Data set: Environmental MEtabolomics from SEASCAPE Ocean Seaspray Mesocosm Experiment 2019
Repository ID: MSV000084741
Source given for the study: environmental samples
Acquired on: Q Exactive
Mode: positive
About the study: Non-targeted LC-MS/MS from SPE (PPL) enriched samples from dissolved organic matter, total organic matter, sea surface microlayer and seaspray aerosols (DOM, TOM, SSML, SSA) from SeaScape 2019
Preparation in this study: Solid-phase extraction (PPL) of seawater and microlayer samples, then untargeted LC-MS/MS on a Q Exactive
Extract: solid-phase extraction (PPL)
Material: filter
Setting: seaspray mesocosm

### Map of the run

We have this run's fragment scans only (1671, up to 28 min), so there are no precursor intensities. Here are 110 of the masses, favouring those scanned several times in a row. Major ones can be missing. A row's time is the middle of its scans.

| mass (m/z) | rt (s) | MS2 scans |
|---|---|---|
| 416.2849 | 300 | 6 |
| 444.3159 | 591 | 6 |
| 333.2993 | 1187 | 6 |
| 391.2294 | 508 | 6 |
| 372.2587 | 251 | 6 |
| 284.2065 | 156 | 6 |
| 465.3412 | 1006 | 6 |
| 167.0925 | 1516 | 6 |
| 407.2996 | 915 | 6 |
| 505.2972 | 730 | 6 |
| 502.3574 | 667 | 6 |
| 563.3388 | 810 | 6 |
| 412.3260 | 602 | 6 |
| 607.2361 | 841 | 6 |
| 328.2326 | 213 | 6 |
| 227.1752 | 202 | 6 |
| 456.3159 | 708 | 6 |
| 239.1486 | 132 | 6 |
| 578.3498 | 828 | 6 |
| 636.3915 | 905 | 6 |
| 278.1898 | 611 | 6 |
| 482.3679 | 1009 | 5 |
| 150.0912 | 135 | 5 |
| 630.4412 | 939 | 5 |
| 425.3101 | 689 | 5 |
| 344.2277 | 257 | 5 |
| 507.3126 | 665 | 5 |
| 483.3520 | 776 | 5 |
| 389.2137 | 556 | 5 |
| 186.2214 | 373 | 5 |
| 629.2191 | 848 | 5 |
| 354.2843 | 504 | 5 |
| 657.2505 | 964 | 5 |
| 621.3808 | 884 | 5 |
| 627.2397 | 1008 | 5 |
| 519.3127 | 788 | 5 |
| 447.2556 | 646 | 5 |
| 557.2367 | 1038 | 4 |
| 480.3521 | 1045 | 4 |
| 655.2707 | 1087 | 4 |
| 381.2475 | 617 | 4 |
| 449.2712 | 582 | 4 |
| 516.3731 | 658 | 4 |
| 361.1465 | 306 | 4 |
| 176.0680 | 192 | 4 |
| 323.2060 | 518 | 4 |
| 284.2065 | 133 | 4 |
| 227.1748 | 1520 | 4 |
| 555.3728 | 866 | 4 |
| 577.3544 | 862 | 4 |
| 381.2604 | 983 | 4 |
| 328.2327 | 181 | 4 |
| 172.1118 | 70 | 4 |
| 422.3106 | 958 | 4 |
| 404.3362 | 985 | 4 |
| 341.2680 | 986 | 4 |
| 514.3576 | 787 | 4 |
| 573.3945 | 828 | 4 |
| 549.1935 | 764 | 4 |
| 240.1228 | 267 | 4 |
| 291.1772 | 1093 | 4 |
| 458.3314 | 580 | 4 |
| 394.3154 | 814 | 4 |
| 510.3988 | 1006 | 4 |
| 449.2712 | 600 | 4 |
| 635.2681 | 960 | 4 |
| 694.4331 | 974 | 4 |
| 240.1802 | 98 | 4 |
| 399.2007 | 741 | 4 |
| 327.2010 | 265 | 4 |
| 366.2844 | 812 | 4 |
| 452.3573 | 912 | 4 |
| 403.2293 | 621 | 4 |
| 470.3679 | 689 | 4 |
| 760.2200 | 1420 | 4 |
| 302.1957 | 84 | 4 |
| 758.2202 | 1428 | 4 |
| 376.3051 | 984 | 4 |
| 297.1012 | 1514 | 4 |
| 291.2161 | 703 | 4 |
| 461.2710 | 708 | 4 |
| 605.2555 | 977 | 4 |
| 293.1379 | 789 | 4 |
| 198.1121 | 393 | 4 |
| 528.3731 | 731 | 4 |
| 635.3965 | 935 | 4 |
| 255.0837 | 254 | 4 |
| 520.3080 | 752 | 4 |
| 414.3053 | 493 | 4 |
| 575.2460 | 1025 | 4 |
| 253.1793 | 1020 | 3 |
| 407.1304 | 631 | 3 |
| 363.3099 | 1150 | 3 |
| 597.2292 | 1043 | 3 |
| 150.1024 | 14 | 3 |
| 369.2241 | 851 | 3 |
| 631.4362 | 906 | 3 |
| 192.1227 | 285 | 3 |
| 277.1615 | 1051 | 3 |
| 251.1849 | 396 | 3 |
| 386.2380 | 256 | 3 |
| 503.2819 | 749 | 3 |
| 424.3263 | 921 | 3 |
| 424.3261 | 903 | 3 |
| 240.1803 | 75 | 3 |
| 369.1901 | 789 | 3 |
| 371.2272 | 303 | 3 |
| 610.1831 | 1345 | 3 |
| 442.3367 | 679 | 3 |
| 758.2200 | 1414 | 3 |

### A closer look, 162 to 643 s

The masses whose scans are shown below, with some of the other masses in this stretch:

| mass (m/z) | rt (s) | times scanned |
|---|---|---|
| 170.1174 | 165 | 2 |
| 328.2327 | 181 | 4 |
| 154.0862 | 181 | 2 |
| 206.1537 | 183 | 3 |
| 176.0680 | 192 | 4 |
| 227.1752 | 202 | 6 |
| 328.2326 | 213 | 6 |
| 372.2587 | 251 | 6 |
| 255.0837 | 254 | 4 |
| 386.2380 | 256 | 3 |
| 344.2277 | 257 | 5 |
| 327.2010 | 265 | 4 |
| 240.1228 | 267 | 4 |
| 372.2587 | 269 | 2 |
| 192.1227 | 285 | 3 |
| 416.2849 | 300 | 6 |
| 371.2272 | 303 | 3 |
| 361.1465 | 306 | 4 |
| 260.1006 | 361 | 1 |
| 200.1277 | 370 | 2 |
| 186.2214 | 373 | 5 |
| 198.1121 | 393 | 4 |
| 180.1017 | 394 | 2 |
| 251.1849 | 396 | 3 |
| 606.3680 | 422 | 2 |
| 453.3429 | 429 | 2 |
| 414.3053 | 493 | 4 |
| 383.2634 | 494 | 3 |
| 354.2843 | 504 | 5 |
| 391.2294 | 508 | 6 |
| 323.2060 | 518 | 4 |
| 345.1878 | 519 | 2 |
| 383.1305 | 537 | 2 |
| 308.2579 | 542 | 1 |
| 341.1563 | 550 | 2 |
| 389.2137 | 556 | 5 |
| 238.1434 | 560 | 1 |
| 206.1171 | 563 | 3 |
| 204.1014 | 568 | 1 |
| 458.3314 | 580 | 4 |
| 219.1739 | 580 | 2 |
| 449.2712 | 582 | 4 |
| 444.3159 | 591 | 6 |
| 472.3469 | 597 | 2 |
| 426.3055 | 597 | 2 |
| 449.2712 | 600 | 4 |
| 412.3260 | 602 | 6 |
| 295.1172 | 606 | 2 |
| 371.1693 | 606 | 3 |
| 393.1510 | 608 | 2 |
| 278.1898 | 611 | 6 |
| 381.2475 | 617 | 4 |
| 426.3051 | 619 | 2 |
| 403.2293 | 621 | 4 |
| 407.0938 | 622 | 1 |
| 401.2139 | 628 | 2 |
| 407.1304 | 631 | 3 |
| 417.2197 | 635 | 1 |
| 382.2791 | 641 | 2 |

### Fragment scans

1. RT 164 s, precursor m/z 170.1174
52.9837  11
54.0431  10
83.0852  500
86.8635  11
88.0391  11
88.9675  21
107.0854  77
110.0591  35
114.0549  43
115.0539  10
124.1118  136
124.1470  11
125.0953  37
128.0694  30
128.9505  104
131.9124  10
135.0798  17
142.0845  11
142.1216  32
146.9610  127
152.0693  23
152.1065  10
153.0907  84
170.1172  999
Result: Ion formula C9H16NO2+; adduct and structure open. Confidence 0.99.

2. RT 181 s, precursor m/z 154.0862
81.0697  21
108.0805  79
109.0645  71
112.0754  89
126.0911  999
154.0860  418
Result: Ion formula C8H12NO2+; adduct and structure open. Confidence 1.00.

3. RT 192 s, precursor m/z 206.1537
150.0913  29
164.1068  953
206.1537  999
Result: Ion formula C13H20NO+; adduct and structure open. Confidence 0.97.

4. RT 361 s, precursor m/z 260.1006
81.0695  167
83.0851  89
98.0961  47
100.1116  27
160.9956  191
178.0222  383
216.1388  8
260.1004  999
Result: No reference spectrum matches. Formula candidates: C6H19N3O6P+ 0.11. Fragments with one fitting formula: 98.0961 C6H12N+, 83.0851 C6H11+, 81.0695 C6H9+.

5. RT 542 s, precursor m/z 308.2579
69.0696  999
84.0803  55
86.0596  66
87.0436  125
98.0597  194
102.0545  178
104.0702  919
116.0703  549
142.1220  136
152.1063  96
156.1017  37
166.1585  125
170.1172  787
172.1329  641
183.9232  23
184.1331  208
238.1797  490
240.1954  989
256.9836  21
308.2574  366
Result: Ion formula C19H34NO2+; adduct and structure open. Confidence 1.00.

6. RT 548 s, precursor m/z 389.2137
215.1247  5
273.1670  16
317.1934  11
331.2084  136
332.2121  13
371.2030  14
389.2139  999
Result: C17H34NaO8+; most likely C17H34O8 as [M+Na]+. No structure assigned. Confidence 0.99.
Candidates for C17H34O8 [M+Na]+, with the chance of each: CC(O)COC(C)COC(C)COC(C)COC(C)COCC(=O)O (in silico), p=0.09 | CC(CO)OCC(C)OCC(C)OCC(C)OCC(C)OCC(=O)O (in silico), p=0.07 | other, p=0.84

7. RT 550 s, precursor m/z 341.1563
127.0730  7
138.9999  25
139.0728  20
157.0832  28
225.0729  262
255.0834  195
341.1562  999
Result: C15H26NaO7+; most likely C15H26O7 as [M+Na]+. No structure assigned. Confidence 1.00.
Candidates for C15H26O7 [M+Na]+, with the chance of each: CCC(CO)(CO)COC(=O)C=CC(=O)OCC(C)(C)CO (in silico), p=0.11 | other, p=0.89

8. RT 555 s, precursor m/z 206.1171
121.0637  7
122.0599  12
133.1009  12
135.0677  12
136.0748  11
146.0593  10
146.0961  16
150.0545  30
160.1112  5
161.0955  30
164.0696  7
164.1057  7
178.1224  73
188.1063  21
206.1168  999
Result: Ion formula C12H16NO2+; adduct and structure open. Confidence 0.98.

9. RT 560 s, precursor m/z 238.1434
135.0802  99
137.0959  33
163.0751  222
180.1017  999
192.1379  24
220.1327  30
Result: Ion formula C13H20NO3+; adduct and structure open. Confidence 0.99.

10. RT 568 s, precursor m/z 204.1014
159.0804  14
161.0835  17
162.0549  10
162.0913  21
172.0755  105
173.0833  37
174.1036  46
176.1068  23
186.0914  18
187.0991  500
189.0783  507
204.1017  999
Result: Ion formula C12H14NO2+; adduct and structure open. Confidence 0.99.

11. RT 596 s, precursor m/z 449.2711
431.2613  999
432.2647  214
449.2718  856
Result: C20H42NaO9+; most likely C20H42O9 as [M+Na]+. No structure assigned. Confidence 0.79. Class: Organooxygen compounds. This ion alone may not settle the call.

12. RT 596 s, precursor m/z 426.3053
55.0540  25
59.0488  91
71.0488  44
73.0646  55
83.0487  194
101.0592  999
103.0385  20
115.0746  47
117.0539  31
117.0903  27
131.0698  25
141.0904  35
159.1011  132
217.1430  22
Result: C20H44NO8+; most likely C20H40O8 as [M+NH4]+. No structure assigned. Confidence 0.73.

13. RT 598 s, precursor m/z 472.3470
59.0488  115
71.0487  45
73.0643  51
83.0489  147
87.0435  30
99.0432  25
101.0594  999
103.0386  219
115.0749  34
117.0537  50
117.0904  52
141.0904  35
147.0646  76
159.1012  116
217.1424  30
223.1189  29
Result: Ion formula probably C22H50NO9+. Confidence 0.53.

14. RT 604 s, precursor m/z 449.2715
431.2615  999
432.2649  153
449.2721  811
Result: C20H42NaO9+; most likely C20H42O9 as [M+Na]+. No structure assigned. This ion alone may not settle the call. Confidence 0.79.

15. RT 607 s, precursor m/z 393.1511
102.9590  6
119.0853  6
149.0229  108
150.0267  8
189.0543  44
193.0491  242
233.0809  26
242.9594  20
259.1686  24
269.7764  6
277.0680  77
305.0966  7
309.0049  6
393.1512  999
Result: C18H26NaO8+; most likely C18H26O8 as [M+Na]+. No structure assigned. A better scan would help confirm this. Confidence 0.87.

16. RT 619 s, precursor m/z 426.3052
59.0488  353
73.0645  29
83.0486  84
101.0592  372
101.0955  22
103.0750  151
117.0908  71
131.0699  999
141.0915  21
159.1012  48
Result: Ion formula probably C20H44NO8+. Confidence 0.67.

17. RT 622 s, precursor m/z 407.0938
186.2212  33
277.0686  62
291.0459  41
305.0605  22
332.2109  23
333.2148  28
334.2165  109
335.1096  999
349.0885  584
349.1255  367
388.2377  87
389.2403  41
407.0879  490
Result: Ion formula probably C17H20NaO10+. Confidence 0.50.

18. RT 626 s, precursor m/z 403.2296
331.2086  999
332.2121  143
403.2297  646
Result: C18H36NaO8+; most likely C18H36O8 as [M+Na]+. No structure assigned. Confidence 0.85.

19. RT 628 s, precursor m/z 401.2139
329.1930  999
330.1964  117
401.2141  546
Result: C18H34NaO8+; most likely C18H34O8 as [M+Na]+. No structure assigned. Confidence 0.85.

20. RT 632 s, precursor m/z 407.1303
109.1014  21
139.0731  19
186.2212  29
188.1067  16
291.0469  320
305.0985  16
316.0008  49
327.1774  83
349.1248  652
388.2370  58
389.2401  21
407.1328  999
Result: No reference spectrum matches. Formula candidates: C18H24NaO9+ 0.13.

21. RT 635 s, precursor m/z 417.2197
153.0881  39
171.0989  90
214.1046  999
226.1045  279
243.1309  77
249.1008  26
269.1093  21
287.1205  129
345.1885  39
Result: Ion formula probably C17H34N2NaO8+. Confidence 0.61.

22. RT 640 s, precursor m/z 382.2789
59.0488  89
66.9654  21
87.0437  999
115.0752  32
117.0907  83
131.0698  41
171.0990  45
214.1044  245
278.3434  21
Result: C18H40NO7+; most likely C18H36O7 as [M+NH4]+. No structure assigned. A better scan would help confirm this. Confidence 0.76.

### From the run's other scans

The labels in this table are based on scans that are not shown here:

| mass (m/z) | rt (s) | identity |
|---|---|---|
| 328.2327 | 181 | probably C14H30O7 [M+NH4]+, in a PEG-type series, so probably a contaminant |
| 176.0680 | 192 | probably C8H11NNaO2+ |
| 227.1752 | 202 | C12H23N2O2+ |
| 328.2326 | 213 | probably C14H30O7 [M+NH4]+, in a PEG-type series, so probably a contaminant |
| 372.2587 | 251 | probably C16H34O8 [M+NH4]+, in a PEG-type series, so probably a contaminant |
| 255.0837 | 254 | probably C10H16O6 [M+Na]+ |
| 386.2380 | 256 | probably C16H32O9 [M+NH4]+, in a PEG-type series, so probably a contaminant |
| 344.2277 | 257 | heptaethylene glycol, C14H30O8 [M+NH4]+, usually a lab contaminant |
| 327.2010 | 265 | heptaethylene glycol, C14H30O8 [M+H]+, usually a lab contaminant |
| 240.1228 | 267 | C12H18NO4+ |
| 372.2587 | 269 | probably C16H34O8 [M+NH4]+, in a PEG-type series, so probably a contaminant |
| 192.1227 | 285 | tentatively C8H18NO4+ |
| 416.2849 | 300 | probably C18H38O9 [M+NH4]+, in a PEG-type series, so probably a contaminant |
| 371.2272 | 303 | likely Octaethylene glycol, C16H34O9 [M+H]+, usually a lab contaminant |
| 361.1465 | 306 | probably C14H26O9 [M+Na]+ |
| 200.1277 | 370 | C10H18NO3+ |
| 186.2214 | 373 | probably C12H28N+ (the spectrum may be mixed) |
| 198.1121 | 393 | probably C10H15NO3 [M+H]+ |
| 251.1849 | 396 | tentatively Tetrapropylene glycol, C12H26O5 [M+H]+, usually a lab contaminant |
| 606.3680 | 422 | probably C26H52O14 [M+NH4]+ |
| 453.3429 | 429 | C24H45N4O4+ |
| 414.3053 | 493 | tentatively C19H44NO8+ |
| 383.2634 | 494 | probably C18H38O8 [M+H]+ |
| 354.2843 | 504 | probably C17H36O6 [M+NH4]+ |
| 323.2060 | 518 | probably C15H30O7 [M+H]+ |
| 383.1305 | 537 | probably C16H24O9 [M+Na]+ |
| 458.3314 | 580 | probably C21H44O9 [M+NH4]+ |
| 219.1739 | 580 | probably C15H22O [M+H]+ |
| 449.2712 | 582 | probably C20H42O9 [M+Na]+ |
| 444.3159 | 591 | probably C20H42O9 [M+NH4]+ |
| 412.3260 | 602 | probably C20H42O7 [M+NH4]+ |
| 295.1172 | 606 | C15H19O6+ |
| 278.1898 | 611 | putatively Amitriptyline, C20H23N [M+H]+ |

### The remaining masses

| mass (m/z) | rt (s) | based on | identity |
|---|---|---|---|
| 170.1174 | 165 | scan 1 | C9H16NO2+ |
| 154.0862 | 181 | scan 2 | C8H12NO2+ |
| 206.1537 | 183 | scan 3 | C13H20NO+ |
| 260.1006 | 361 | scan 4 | unknown |
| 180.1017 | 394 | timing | probably [M+H-H2O]+ of the molecule that gives 198.1121 (C10H15NO3) |
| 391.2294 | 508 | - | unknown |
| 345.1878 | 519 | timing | probably [M+Na]+ of the molecule that gives 323.2060 (C15H30O7) |
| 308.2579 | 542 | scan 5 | C19H34NO2+ |
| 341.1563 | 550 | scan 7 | probably C15H26O7 [M+Na]+ |
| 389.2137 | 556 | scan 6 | probably C17H34O8 [M+Na]+ |
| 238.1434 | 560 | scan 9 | C13H20NO3+ |
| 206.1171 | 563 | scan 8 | C12H16NO2+ |
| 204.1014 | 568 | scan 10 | C12H14NO2+ |
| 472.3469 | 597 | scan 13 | tentatively C22H50NO9+ |
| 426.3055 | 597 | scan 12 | probably C20H40O8 [M+NH4]+ |
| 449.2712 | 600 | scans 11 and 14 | probably C20H42O9 [M+Na]+ |
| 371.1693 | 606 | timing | probably [M+H]+ of the molecule that gives 393.1510 (C18H26O8) |
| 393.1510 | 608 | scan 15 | probably C18H26O8 [M+Na]+ |
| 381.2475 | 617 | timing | probably [M+H]+ of the molecule that gives 403.2293 (C18H36O8) |
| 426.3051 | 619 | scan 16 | tentatively C20H44NO8+ |
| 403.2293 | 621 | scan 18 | probably C18H36O8 [M+Na]+ |
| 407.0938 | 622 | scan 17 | tentatively C17H20NaO10+ |
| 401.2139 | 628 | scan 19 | probably C18H34O8 [M+Na]+ |
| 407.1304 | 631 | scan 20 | unknown |
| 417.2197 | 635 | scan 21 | tentatively C17H34N2NaO8+ |
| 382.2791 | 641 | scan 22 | probably C18H36O7 [M+NH4]+ |

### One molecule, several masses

- At 393 s, 2 masses probably come from one molecule, C10H15NO3: 198.1121 [M+H]+ and 180.1017 [M+H-H2O]+.
- At 518 s, 2 masses probably come from one molecule, C15H30O7: 323.2060 [M+H]+ and 345.1878 [M+Na]+.
- At 608 s, 2 masses probably come from one molecule, C18H26O8: 393.1510 [M+Na]+ and 371.1693 [M+H]+.
- At 621 s, 2 masses probably come from one molecule, C18H36O8: 403.2293 [M+Na]+ and 381.2475 [M+H]+.